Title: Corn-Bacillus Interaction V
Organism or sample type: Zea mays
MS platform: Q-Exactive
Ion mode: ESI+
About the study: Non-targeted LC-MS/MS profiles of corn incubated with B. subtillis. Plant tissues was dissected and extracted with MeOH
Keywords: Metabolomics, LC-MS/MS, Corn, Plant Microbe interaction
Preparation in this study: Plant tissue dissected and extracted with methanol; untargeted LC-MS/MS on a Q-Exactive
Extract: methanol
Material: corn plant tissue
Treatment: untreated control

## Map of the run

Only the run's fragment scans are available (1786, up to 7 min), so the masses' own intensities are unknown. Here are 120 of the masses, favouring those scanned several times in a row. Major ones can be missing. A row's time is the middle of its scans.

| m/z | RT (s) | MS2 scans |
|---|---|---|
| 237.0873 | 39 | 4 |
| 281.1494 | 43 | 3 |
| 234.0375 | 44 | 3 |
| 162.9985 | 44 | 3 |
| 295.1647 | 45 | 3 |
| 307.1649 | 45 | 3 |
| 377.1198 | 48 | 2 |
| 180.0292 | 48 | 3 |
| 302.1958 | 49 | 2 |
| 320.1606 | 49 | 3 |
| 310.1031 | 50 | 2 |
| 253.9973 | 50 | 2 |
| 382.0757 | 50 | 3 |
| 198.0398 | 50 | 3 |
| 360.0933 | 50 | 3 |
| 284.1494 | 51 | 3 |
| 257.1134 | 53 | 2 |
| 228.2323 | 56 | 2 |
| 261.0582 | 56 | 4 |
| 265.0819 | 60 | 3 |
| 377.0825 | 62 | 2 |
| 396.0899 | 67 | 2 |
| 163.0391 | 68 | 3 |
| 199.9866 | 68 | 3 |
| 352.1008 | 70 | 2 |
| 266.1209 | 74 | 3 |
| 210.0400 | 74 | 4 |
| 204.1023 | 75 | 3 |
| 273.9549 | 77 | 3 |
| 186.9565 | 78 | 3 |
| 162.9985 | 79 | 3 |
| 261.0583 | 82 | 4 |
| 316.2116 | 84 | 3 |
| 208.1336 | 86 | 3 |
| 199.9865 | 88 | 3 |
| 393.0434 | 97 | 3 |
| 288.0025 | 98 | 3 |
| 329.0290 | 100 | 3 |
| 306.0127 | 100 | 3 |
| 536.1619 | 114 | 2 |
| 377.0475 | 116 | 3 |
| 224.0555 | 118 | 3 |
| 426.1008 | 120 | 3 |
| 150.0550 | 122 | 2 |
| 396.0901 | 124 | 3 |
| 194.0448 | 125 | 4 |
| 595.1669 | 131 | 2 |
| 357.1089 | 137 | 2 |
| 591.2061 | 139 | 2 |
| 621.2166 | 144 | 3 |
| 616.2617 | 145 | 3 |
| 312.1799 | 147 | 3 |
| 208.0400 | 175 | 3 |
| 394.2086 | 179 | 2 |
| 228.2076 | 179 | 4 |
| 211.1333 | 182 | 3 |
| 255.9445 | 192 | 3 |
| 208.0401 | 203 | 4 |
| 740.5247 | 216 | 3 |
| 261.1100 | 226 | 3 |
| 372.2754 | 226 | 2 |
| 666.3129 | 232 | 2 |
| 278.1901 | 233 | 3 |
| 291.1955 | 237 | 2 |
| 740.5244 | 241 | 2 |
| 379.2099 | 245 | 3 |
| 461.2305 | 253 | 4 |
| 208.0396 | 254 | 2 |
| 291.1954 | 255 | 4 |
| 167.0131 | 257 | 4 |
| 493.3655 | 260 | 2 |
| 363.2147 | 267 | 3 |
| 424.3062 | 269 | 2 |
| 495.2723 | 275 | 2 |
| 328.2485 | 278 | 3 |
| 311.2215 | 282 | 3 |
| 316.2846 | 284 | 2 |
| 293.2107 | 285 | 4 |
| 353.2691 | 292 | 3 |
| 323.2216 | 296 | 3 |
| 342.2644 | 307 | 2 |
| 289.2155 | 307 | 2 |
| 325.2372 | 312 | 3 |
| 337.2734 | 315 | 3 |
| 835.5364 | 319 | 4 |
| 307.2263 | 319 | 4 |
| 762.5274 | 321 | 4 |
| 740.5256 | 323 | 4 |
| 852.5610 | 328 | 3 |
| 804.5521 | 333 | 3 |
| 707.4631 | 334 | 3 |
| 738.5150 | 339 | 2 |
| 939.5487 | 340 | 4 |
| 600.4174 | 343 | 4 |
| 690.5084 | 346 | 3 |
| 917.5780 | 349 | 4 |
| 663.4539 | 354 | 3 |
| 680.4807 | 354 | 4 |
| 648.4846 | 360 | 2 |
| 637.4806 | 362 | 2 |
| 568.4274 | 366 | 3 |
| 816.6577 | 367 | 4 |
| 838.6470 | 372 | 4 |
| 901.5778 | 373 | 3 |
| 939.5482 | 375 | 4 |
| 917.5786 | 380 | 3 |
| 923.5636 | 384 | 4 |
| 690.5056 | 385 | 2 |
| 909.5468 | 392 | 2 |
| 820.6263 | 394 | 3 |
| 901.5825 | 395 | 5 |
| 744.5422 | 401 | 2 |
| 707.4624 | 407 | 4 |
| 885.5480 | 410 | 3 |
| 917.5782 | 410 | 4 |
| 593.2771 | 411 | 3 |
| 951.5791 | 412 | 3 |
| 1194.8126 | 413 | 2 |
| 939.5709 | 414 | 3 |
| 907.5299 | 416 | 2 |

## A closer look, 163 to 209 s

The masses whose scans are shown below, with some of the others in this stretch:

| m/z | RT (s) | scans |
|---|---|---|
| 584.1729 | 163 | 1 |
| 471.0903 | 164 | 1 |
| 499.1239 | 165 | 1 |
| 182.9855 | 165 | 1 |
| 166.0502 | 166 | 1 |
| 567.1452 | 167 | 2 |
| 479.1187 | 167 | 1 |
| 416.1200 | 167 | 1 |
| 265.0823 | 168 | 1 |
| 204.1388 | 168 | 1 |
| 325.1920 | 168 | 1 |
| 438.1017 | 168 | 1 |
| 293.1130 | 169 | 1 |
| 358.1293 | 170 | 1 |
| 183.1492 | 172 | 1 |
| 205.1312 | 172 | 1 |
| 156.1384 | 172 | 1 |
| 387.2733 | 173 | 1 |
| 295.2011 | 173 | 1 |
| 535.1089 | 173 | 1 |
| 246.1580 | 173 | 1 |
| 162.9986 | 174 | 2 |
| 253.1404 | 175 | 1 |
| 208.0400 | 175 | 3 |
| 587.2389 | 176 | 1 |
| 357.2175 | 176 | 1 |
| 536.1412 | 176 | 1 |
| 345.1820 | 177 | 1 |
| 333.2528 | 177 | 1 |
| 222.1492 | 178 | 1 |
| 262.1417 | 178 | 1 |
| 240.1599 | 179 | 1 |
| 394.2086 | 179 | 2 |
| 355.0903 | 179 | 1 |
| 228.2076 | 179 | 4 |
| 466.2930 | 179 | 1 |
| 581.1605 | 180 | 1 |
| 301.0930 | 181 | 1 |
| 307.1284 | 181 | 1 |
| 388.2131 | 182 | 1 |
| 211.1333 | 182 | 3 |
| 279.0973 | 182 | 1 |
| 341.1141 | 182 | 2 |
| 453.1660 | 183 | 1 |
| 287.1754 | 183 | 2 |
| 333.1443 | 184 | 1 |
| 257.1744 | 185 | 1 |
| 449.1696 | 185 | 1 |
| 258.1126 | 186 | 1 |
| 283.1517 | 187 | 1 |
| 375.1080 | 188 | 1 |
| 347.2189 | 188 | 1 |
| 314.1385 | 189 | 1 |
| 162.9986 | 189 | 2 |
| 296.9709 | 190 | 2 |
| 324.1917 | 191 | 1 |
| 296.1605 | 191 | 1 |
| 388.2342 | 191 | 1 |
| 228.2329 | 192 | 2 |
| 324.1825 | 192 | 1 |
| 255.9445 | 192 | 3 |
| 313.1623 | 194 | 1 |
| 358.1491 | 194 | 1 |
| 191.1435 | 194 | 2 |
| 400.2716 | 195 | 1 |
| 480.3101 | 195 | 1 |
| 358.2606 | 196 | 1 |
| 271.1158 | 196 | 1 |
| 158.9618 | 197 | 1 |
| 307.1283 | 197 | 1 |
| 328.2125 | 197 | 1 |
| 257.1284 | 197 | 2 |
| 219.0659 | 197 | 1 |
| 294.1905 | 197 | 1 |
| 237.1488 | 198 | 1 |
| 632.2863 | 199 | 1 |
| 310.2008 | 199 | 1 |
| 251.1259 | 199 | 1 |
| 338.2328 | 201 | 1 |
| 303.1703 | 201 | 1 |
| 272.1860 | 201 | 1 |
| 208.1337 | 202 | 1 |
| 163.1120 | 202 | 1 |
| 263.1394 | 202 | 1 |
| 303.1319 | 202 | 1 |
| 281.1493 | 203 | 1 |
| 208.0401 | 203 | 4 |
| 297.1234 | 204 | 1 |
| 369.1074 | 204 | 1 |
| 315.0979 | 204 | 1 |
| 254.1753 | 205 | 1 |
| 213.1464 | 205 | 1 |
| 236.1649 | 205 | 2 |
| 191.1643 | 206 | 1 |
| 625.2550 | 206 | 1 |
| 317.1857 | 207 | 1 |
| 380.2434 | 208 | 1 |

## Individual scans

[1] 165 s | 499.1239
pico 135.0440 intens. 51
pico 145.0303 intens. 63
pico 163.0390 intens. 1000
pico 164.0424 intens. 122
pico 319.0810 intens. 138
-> [M+H-H2O]+, C25H24O12, O=C(C=Cc1ccc(O)c(O)c1)OC1CC(O)(C(=O)O)CC(OC(=O)C=Cc2ccc(O)c(O)c2)C1O, Isochlorogenic acid A [level 2] The spectrum does not separate it from Cynarin (O=C(C=Cc1ccc(O)c(O)c1)OC1CC(OC(=O)C=Cc2ccc(O)c(O)c2)(C(=O)O)CC(O)C1O). Compound class: Organic oxygen compounds > Organooxygen compounds.
Fragment ions: m/z 319.0810 C16H15O7+ (C9H8O4 lost); m/z 163.0390 C9H7O3+; m/z 135.0440 C8H7O2+

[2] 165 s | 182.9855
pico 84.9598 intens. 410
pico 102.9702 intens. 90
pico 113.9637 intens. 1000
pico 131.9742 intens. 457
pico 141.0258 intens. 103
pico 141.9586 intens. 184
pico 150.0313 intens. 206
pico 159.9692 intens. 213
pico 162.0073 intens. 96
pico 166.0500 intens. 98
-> Reads as inorganic or metal-containing ion. (p = 0.80)

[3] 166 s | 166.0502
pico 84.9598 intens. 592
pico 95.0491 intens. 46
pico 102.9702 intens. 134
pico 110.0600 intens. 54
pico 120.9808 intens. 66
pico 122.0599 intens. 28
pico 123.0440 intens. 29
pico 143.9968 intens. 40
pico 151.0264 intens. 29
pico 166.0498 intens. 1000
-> Probably not a sample metabolite as such: calcium adduct ion, CaC2H12N3O3+. (p = 0.59)

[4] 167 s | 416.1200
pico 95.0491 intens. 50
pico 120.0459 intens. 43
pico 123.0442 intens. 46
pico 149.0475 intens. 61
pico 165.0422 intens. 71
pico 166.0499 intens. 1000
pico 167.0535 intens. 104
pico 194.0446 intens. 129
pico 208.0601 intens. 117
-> Ion C17H22NO11+, likely [M+H]+ of C17H21NO11; structure open. (p = 0.94).
Fragment ions: m/z 208.0601 C10H10NO4+; m/z 194.0446 C9H8NO4+; m/z 166.0499 C8H8NO3+; m/z 123.0442 C7H7O2+; m/z 95.0491 C6H7O+

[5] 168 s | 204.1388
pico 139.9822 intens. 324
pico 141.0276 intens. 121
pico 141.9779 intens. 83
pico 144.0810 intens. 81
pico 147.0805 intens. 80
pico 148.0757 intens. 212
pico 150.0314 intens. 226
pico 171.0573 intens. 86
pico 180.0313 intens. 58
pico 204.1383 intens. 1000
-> Tentative composition C13H18NO+.

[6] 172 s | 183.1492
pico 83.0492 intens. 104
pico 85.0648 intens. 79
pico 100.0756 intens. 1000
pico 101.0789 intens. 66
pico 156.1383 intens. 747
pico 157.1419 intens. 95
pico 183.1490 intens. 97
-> Ion C10H19N2O+, likely [M+H]+ of C10H18N2O; structure open. (p = 0.98).
Fragment ions: m/z 183.1490 precursor; m/z 156.1383 C9H18NO+ (HCN lost); m/z 100.0756 C5H10NO+ (C5H9N lost); m/z 85.0648 C5H9O+ (C5H10N2 lost); m/z 83.0492 C5H7O+ (C5H12N2 lost)

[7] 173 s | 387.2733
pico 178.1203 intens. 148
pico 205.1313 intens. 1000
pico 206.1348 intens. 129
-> Appears at about the same time as scan 6, and the two masses fit one molecule, C10H18N2O, as [M+H]+ there and [2M+Na]+ here. The ion is then C20H36N4NaO2+.
Fragment ions: m/z 205.1313 C10H18N2NaO+ (C10H18N2O lost); m/z 178.1203 C9H17NNaO+

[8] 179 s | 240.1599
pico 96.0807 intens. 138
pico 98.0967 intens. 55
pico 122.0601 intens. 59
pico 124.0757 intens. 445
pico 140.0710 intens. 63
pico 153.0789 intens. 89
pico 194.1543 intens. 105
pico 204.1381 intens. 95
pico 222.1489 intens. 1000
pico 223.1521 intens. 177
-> Ion C13H22NO3+, likely [M+H]+ of C13H21NO3; structure open. (p = 0.95).
Fragment ions: m/z 222.1489 C13H20NO2+ (H2O lost); m/z 204.1381 C13H18NO+ (2 H2O lost); m/z 194.1543 C12H20NO+ (CH2O2 lost); m/z 140.0710 C7H10NO2+ (C6H12O lost); m/z 124.0757 C7H10NO+ (C6H12O2 lost); m/z 122.0601 C7H8NO+ (C6H14O2 lost); m/z 98.0967 C6H12N+ (C7H10O3 lost); m/z 96.0807 C6H10N+ (C7H12O3 lost)

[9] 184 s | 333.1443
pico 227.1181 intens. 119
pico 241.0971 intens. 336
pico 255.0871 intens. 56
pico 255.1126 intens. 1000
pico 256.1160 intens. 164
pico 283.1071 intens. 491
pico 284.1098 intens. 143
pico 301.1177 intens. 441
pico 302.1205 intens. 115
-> Ion C17H21N2O5+, likely [M+H]+ of C17H20N2O5; structure open. (p = 0.94).
Fragment ions: m/z 301.1177 C16H17N2O4+ (CH4O lost); m/z 283.1071 C16H15N2O3+; m/z 255.1126 C15H15N2O2+ (C2H6O3 lost); m/z 241.0971 C14H13N2O2+ (C3H8O3 lost); m/z 227.1181 C14H15N2O+ (C3H6O4 lost)

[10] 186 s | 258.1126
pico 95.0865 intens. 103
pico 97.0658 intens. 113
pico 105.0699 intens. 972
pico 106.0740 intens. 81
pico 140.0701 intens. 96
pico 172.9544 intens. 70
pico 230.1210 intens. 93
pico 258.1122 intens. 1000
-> Tentative composition C15H16NO3+. (p = 0.66).
Fragment ions: m/z 258.1122 precursor; m/z 140.0701 C7H10NO2+ (C8H6O lost); m/z 105.0699 C8H9+ (C7H7NO3 lost); m/z 97.0658 C6H9O+ (C9H7NO2 lost); m/z 95.0865 C7H11+ (C8H5NO3 lost)

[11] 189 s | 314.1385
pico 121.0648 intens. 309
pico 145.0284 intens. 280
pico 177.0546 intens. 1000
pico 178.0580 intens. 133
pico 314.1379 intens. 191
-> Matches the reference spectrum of feruloyltyramine. Formula C18H19NO4, ion [M+H]+, structure COc1cc(C=CC(=O)NCCc2ccc(O)cc2)ccc1O. Class: Phenols.
Fragment ions: m/z 314.1379 precursor; m/z 177.0546 C10H9O3+ feruloyl acylium; m/z 145.0284 C9H5O2+ (C9H15NO2 lost); m/z 121.0648 C8H9O+ (C10H11NO3 lost)

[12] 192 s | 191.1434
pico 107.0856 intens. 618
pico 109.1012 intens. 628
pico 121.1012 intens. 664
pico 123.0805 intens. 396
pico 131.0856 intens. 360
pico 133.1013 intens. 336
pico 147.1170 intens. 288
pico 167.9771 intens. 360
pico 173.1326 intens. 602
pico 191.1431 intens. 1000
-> The ion is C13H19O+. (p = 1.00).
Fragment ions: m/z 191.1431 precursor; m/z 173.1326 C13H17+ (H2O lost); m/z 147.1170 C11H15+ (C2H4O lost); m/z 133.1013 C10H13+ (C3H6O lost); m/z 131.0856 C10H11+ (C3H8O lost); m/z 123.0805 C8H11O+ (C5H8 lost); m/z 121.1012 C9H13+ (C4H6O lost); m/z 109.1012 C8H13+ (C5H6O lost); m/z 107.0856 C8H11+ (C5H8O lost)
Structure candidates for C13H18O [M+H]+, most likely first: 4-(2,6,6-trimethylcyclohex-2-en-1-ylidene)but-3-en-2-one, CC(=O)C=C=C1C(C)=CCCC1(C)C, p=32%; 4-[(E)-but-2-enylidene]-3,5,5-trimethylcyclohex-2-en-1-one, CC=CC=C1C(C)=CC(=O)CC1(C)C, p=7%; none of these, p=61%

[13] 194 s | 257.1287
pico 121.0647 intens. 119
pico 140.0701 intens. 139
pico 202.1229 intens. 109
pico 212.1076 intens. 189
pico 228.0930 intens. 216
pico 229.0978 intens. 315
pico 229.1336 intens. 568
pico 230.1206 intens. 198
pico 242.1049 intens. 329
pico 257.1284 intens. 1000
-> The ion is C15H17N2O2+. (p = 1.00).
Fragment ions: m/z 257.1284 precursor; m/z 242.1049 C14H14N2O2+•; m/z 229.1336 C14H17N2O+ (CO lost); m/z 229.0978 C13H13N2O2+ (C2H4 lost); m/z 212.1076 C14H14NO+ (CH3NO lost); m/z 202.1229 C13H16NO+ (C2HNO lost); m/z 140.0701 C7H10NO2+ (C8H7N lost); m/z 121.0647 C8H9O+ (C7H8N2O lost)

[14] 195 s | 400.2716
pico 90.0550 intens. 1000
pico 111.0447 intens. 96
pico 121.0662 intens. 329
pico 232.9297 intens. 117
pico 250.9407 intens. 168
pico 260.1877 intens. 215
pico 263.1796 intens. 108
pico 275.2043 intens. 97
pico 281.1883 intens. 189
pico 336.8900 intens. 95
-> Tentative composition C21H38NO6+. This scan alone may not settle the call. (p = 0.70).
Fragment ions: m/z 281.1883 C20H25O+; m/z 111.0447 C6H7O2+; m/z 90.0550 C3H8NO2+

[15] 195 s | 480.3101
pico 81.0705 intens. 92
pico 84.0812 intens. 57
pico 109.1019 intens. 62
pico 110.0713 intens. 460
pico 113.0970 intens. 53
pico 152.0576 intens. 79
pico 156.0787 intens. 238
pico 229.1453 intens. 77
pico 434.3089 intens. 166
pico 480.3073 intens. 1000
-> Small ions: 113.0970 C7H13O+, 109.1019 C8H13+, 84.0812 C5H10N+, 81.0705 C6H9+.

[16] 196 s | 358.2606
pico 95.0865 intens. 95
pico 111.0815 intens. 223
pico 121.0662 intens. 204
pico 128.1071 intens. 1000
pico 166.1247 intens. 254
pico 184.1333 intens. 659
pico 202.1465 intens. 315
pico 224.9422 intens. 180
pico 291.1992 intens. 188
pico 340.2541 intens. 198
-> Small ions: 111.0815 C7H11O+, 95.0865 C7H11+.

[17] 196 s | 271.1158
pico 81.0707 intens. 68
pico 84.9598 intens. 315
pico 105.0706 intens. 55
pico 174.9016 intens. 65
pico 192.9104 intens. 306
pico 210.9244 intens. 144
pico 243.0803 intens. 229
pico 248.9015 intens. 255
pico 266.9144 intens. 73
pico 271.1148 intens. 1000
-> Reads as inorganic or metal-containing ion. (p = 0.80)

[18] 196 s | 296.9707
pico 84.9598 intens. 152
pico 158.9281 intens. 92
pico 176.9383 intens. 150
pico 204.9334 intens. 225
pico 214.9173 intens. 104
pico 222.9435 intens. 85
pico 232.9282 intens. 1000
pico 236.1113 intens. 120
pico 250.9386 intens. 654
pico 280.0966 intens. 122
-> Reads as inorganic or metal-containing ion. (p = 0.80)

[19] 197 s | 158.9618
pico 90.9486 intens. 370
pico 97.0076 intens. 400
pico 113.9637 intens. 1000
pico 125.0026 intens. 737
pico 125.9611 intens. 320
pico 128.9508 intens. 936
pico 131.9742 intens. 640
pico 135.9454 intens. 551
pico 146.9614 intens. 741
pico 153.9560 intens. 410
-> Reads as salt cluster ion. (p = 0.80)

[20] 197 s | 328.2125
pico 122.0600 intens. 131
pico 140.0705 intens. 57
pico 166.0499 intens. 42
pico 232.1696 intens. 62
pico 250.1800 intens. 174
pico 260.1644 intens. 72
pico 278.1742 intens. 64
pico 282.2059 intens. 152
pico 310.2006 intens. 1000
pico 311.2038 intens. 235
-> The ion is C17H30NO5+. (p = 0.99).
Fragment ions: m/z 310.2006 C17H28NO4+ (H2O lost); m/z 282.2059 C16H28NO3+ (CH2O2 lost); m/z 278.1742 C16H24NO3+; m/z 260.1644 C16H22NO2+; m/z 250.1800 C15H24NO2+ (C2H6O3 lost); m/z 232.1696 C15H22NO+; m/z 166.0499 C8H8NO3+; m/z 140.0705 C7H10NO2+ (C10H20O3 lost); m/z 122.0600 C7H8NO+

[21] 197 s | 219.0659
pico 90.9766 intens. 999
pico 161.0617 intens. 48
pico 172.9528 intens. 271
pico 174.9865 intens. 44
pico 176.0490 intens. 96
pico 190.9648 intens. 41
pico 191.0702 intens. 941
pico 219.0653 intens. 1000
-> The ion is C12H11O4+. This scan alone may not settle the call.

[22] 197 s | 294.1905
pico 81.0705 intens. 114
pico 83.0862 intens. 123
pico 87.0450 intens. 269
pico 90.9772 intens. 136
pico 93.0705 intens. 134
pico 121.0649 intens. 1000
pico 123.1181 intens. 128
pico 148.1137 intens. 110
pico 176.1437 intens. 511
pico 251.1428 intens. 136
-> Ranked ion formulas (unconfirmed): C13H28NO6+, score 0.62; C17H28NOS+, score 0.10. Assuming C13H28NO6+: assigned ions: 176.1437 C12H18N+, 121.0649 C8H9O+, 93.0705 C7H9+, 87.0450 C4H7O2+, 83.0862 C6H11+, 81.0705 C6H9+.

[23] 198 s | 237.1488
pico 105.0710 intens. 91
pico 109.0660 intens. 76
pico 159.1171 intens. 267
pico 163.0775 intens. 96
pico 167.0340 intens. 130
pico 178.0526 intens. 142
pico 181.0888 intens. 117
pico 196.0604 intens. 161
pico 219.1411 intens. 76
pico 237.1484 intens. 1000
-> The ion is C14H21O3+. This scan alone may not settle the call.

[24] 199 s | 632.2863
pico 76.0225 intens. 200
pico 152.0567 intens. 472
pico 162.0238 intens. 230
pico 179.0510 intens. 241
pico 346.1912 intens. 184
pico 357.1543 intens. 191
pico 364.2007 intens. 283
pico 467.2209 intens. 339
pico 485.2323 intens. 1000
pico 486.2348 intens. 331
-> Ion C28H46N3O11S+, likely [M+H]+ of C28H45N3O11S; structure open. (p = 0.79). Class: Carboxylic acids and derivatives. This scan alone may not settle the call.
Fragment ions: m/z 485.2323 C23H37N2O7S+ (C5H9NO4 lost); m/z 357.1543 C17H25O8+; m/z 346.1912 C22H24N3O+; m/z 179.0510 C8H9N3S+•; m/z 162.0238 C8H6N2S+•; m/z 76.0225 C2H6NS+

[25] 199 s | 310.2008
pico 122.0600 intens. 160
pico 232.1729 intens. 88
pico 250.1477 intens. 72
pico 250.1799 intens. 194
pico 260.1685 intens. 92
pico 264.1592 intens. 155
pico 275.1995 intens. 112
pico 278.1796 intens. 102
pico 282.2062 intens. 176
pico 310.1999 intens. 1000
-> Tentative composition C17H28NO4+. (p = 0.78).
Fragment ions: m/z 310.1999 precursor; m/z 282.2062 C16H28NO3+ (CO lost); m/z 264.1592 C15H22NO3+ (C2H6O lost); m/z 250.1799 C15H24NO2+ (C2H4O2 lost); m/z 122.0600 C7H8NO+ (C10H20O3 lost)

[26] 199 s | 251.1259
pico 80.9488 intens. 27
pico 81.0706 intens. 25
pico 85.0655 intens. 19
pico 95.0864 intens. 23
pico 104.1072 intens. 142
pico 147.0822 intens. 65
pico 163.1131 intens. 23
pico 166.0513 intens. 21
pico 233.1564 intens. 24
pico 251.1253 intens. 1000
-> The ion is C12H20NaO4+. Another ion of the same compound would help confirm this.

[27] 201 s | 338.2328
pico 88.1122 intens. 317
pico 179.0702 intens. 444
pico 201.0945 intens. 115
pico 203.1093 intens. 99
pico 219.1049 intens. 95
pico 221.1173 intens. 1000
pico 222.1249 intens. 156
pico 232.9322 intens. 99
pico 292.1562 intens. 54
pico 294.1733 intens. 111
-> Tentative composition C19H32NO4+. (p = 0.75).
Fragment ions: m/z 222.1249 C13H18O3+•; m/z 221.1173 C13H17O3+ (C6H15NO lost); m/z 179.0702 C10H11O3+ (C9H21NO lost); m/z 88.1122 C5H14N+

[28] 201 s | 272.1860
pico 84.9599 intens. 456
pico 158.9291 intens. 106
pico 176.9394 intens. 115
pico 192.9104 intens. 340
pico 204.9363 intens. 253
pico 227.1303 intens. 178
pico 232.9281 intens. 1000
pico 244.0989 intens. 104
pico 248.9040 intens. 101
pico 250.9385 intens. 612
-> Reads as inorganic or metal-containing ion. (p = 0.80)

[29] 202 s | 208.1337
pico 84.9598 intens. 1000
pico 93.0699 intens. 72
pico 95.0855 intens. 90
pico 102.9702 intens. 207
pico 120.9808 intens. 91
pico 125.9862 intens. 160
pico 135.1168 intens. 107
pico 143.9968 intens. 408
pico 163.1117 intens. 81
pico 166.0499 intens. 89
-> Tentative composition C12H18NO2+. The call may need more than this one scan. Much of the strong signal is not assigned to this ion.

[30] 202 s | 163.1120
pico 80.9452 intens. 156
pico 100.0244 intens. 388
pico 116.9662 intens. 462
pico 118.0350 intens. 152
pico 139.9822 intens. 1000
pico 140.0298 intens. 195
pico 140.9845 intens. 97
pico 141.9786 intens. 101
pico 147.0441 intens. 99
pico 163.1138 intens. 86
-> Tentative composition C11H15O+. Much of the strong signal is not assigned to this ion.

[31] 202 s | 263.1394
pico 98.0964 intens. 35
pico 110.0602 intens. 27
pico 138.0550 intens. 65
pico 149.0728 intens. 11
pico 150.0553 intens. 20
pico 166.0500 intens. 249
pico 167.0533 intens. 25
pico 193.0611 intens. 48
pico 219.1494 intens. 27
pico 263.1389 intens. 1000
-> Tentative composition C14H19N2O3+. This scan alone may not settle the call. (p = 0.76).
Fragment ions: m/z 263.1389 precursor; m/z 219.1494 C13H19N2O+ (CO2 lost); m/z 193.0611 C9H9N2O3+ (C5H10 lost); m/z 166.0500 C8H8NO3+ (C6H11N lost); m/z 150.0553 C8H8NO2+ (C6H11NO lost); m/z 138.0550 C7H8NO2+ (C7H11NO lost); m/z 110.0602 C6H8NO+ (C8H11NO2 lost); m/z 98.0964 C6H12N+ (C8H7NO3 lost)
Structure candidates for C14H18N2O3 [M+H]+, most likely first: Methohexital, C=CCC1(C(C)C#CCC)C(=O)NC(=O)N(C)C1=O, p=35%; none of these, p=65%

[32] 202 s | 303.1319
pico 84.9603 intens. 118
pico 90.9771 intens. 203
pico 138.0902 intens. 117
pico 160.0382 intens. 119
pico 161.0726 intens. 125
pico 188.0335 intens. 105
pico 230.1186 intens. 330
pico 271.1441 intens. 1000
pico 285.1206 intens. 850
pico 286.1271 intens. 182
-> The ion is C14H20N2NaO4+. Another ion of the same compound would help confirm this.

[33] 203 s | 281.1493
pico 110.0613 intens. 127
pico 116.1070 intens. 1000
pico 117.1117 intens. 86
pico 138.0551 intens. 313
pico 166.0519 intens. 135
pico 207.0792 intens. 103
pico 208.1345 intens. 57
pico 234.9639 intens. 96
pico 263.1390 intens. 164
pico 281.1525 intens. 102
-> Ion C14H21N2O4+, likely [M+H]+ of C14H20N2O4; structure open. (p = 0.86).
Fragment ions: m/z 281.1525 precursor; m/z 263.1390 C14H19N2O3+ (H2O lost); m/z 208.1345 C12H18NO2+ (C2H3NO2 lost); m/z 166.0519 C11H6N2+•; m/z 138.0551 C7H8NO2+ (C7H13NO2 lost); m/z 116.1070 C6H14NO+ (C8H7NO3 lost)

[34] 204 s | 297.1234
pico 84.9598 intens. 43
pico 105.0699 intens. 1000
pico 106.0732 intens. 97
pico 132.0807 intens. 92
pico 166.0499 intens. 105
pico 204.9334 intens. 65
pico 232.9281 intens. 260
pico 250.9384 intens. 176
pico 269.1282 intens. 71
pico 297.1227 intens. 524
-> Tentative composition C17H17N2O3+. (p = 0.83).
Fragment ions: m/z 297.1227 precursor; m/z 269.1282 C16H17N2O2+ (CO lost); m/z 166.0499 C8H8NO3+ (C9H9N lost); m/z 132.0807 C9H10N+ (C8H7NO3 lost); m/z 105.0699 C8H9+ (C9H8N2O3 lost)
Structure candidates, most likely first: CCc1cc(=O)oc2nc(CCc3ccccc3)[nH]c(=O)c12 as [M+H]+, p=5%; COc1cc2c(cc1O)N=CC1CC3C=CC=CC3N1C2=O as [M+H]+, p=4%; O=C(O)C1=CC(=CC=NCCc2ccccc2)CC(C(=O)O)N1 as [M+H-H2O]+, p=4%; none of these, p=87%

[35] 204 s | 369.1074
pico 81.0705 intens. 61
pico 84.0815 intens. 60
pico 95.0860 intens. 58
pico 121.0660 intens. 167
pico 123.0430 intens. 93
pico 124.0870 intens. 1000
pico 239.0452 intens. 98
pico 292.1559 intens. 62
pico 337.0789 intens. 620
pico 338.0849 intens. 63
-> Small ions: 95.0860 C7H11+, 84.0815 C5H10N+, 81.0705 C6H9+.

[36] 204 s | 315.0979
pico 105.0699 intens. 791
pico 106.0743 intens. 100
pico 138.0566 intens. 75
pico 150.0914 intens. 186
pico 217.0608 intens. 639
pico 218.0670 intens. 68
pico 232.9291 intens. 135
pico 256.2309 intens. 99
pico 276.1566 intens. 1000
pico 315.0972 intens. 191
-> Small ions: 105.0699 C8H9+.

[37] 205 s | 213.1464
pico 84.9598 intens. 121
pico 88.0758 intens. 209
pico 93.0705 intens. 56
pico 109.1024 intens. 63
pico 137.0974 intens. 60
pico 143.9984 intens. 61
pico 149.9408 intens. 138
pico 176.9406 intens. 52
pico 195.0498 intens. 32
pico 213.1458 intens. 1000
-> Unassigned.

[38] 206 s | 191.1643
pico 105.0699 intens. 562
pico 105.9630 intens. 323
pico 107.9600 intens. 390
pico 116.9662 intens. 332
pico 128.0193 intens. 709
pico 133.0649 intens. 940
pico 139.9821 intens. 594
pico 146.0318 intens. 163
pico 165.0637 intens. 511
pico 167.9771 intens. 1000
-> No annotation.

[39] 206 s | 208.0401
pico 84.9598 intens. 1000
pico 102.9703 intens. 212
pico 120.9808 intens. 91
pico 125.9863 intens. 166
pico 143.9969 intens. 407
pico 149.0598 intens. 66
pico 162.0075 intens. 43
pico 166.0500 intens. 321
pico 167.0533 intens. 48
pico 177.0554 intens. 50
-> Probably not a sample metabolite as such: calcium adduct ion, CaC7H10N3O2+. This scan alone may not settle the call. (p = 0.77)

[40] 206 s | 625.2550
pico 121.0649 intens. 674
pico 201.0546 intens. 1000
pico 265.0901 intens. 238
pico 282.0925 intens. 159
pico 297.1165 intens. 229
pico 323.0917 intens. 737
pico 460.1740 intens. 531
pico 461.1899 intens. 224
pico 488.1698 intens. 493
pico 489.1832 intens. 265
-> [M+H]+ of C36H36N2O8; a weak lead is Cannabisin D, COc1cc(C2c3cc(O)c(OC)cc3C=C(C(=O)NCCc3ccc(O)cc3)C2C(=O)NCCc2ccc(O)cc2)ccc1O or something close to it. (p = 0.51).
Fragment ions: m/z 489.1832 C31H25N2O4+ (C5H12O4 lost); m/z 488.1698 C28H26NO7+ (C8H11NO lost); m/z 460.1740 C27H26NO6+ (C9H11NO2 lost); m/z 323.0917 C19H15O5+; m/z 297.1165 C21H15NO+•; m/z 282.0925 C20H12NO+; m/z 265.0901 C20H11N+•; m/z 201.0546 C12H9O3+; m/z 121.0649 C8H9O+
Structure candidates for C36H36N2O8 [M+H]+, most likely first: Cannabisin D, COc1cc(C2c3cc(O)c(OC)cc3C=C(C(=O)NCCc3ccc(O)cc3)C2C(=O)NCCc2ccc(O)cc2)ccc1O, p=32%; COc1cc(C2c3cc(O)c(OC)cc3C(=CC(=O)NCCc3ccc(O)cc3)C2C(=O)NCCc2ccc(O)cc2)ccc1O, p=8%; Grossamide or its isomer, COc1cc(C2Oc3c(OC)cc(C=CC(=O)NCCc4ccc(O)cc4)cc3C2C(=O)NCCc2ccc(O)cc2)ccc1O, p=6%; Heliotropamide, COc1cc(C=C2C(=O)N(CCc3ccc(O)cc3)C(c3ccc(O)c(OC)c3)C2C(=O)NCCc2ccc(O)cc2)ccc1O, p=3%; COc1cc(C=C(C(=O)NCCc2ccc(O)cc2)C(=Cc2ccc(O)c(OC)c2)C(=O)NCCc2ccc(O)cc2)ccc1O, p=3%; none of these, p=48%

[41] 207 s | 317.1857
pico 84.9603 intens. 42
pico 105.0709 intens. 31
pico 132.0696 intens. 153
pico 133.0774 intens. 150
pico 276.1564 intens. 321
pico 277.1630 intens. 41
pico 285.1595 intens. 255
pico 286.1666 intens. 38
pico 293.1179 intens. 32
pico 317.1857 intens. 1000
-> Tentative composition C18H25N2O3+.

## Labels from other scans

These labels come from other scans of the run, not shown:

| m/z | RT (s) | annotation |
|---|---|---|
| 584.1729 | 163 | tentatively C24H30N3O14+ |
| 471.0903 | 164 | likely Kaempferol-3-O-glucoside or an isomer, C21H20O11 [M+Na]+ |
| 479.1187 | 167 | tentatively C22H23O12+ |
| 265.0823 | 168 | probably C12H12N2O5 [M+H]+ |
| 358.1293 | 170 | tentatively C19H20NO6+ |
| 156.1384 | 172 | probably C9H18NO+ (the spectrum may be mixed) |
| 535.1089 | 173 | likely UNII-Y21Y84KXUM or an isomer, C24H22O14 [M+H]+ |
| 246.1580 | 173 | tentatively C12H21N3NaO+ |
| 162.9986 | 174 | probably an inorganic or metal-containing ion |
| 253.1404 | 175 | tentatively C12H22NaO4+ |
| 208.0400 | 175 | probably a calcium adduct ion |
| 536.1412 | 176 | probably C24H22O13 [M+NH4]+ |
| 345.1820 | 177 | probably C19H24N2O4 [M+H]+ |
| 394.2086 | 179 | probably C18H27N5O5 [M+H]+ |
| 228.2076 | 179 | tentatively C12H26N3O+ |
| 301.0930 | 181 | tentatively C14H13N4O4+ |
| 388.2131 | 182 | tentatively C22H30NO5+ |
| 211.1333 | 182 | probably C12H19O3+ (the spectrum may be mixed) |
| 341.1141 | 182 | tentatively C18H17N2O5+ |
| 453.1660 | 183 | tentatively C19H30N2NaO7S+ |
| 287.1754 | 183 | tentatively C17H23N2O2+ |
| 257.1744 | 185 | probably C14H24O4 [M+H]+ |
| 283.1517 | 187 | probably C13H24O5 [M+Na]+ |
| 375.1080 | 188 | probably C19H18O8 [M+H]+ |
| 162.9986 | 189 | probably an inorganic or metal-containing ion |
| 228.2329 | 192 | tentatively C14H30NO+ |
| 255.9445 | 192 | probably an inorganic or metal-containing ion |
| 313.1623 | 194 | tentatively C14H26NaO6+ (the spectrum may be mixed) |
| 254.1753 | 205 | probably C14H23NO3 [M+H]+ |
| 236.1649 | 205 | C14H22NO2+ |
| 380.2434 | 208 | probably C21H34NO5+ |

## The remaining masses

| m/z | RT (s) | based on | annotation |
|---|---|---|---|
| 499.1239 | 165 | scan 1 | putatively Isochlorogenic acid A or an isomer, C25H24O12 [M+H-H2O]+ |
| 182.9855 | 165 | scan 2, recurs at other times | probably an inorganic or metal-containing ion (perhaps background, or a peak's tail) |
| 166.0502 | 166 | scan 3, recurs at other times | probably a calcium adduct ion (perhaps background, or a peak's tail) |
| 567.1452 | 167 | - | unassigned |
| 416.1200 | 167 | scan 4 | probably C17H21NO11 [M+H]+ |
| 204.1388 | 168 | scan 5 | tentatively C13H18NO+ |
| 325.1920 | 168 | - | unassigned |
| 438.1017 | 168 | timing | probably [M+Na]+ of the molecule that gives 416.1200 (C17H21NO11) |
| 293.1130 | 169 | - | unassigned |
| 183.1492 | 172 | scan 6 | probably C10H18N2O [M+H]+ |
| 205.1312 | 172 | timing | probably [M+Na]+ of the molecule that gives 183.1492 (C10H18N2O) |
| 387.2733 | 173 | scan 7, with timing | probably [2M+Na]+ of the molecule that gives 183.1492 (C10H18N2O) |
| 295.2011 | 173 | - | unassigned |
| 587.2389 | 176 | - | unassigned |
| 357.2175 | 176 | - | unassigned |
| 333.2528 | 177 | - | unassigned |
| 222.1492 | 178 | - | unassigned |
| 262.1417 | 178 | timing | probably [M+Na]+ of the molecule that gives 240.1599 (C13H21NO3) |
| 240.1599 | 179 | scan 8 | probably C13H21NO3 [M+H]+ |
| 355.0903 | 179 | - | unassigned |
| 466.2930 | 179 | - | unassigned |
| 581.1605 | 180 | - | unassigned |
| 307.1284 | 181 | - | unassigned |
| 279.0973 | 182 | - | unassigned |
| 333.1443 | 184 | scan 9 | probably C17H20N2O5 [M+H]+ |
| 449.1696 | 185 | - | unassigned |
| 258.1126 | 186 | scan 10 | tentatively C15H16NO3+ |
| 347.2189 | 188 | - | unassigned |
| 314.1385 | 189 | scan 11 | putatively feruloyltyramine, C18H19NO4 [M+H]+ |
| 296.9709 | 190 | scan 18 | probably an inorganic or metal-containing ion |
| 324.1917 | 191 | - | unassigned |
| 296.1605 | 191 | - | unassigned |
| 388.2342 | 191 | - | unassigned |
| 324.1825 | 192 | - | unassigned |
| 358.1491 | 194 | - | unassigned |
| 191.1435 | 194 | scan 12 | C13H19O+ |
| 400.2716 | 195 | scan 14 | tentatively C21H38NO6+ |
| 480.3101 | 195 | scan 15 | unassigned |
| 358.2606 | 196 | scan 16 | unassigned |
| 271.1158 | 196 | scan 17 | probably an inorganic or metal-containing ion |
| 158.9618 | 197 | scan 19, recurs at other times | probably a salt cluster ion (perhaps background, or a peak's tail) |
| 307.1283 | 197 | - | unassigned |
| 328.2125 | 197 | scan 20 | C17H30NO5+ |
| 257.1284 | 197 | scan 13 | C15H17N2O2+ |
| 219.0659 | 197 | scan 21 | probably C12H11O4+ |
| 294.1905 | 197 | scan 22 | unassigned |
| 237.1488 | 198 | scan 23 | probably C14H21O3+ |
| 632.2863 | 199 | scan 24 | probably C28H45N3O11S [M+H]+ |
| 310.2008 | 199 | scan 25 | tentatively C17H28NO4+ |
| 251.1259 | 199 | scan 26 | probably C12H20NaO4+ |
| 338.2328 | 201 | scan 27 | tentatively C19H32NO4+ |
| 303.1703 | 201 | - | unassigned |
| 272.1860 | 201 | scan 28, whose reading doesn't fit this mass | unassigned |
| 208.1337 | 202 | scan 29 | tentatively C12H18NO2+ (the spectrum may be mixed) |
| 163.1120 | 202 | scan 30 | tentatively C11H15O+ (the spectrum may be mixed) |
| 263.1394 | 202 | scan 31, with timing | probably [M+H-H2O]+ of the molecule that gives 281.1493 (C14H20N2O4) |
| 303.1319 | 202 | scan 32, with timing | probably [M+Na]+ of the molecule that gives 281.1493 (C14H20N2O4) |
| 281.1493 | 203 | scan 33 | probably C14H20N2O4 [M+H]+ |
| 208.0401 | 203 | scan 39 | probably a calcium adduct ion |
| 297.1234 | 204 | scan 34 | tentatively C17H17N2O3+ |
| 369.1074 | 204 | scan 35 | unassigned |
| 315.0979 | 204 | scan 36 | unassigned |
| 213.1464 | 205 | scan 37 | unassigned |
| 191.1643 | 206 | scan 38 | unassigned |
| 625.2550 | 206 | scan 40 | tentatively Cannabisin D or an isomer, C36H36N2O8 [M+H]+ |
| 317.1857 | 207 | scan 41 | tentatively C18H25N2O3+ |

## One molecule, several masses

- At 167 s, 2 masses probably come from one molecule, C17H21NO11: 416.1200 [M+H]+ and 438.1017 [M+Na]+.
- At 172 s, 3 masses probably come from one molecule, C10H18N2O: 183.1492 [M+H]+, 205.1312 [M+Na]+ and 387.2733 [2M+Na]+.
- At 179 s, 2 masses probably come from one molecule, C13H21NO3: 240.1599 [M+H]+ and 262.1417 [M+Na]+.
- At 203 s, 3 masses probably come from one molecule, C14H20N2O4: 281.1493 [M+H]+, 303.1319 [M+Na]+ and 263.1394 [M+H-H2O]+.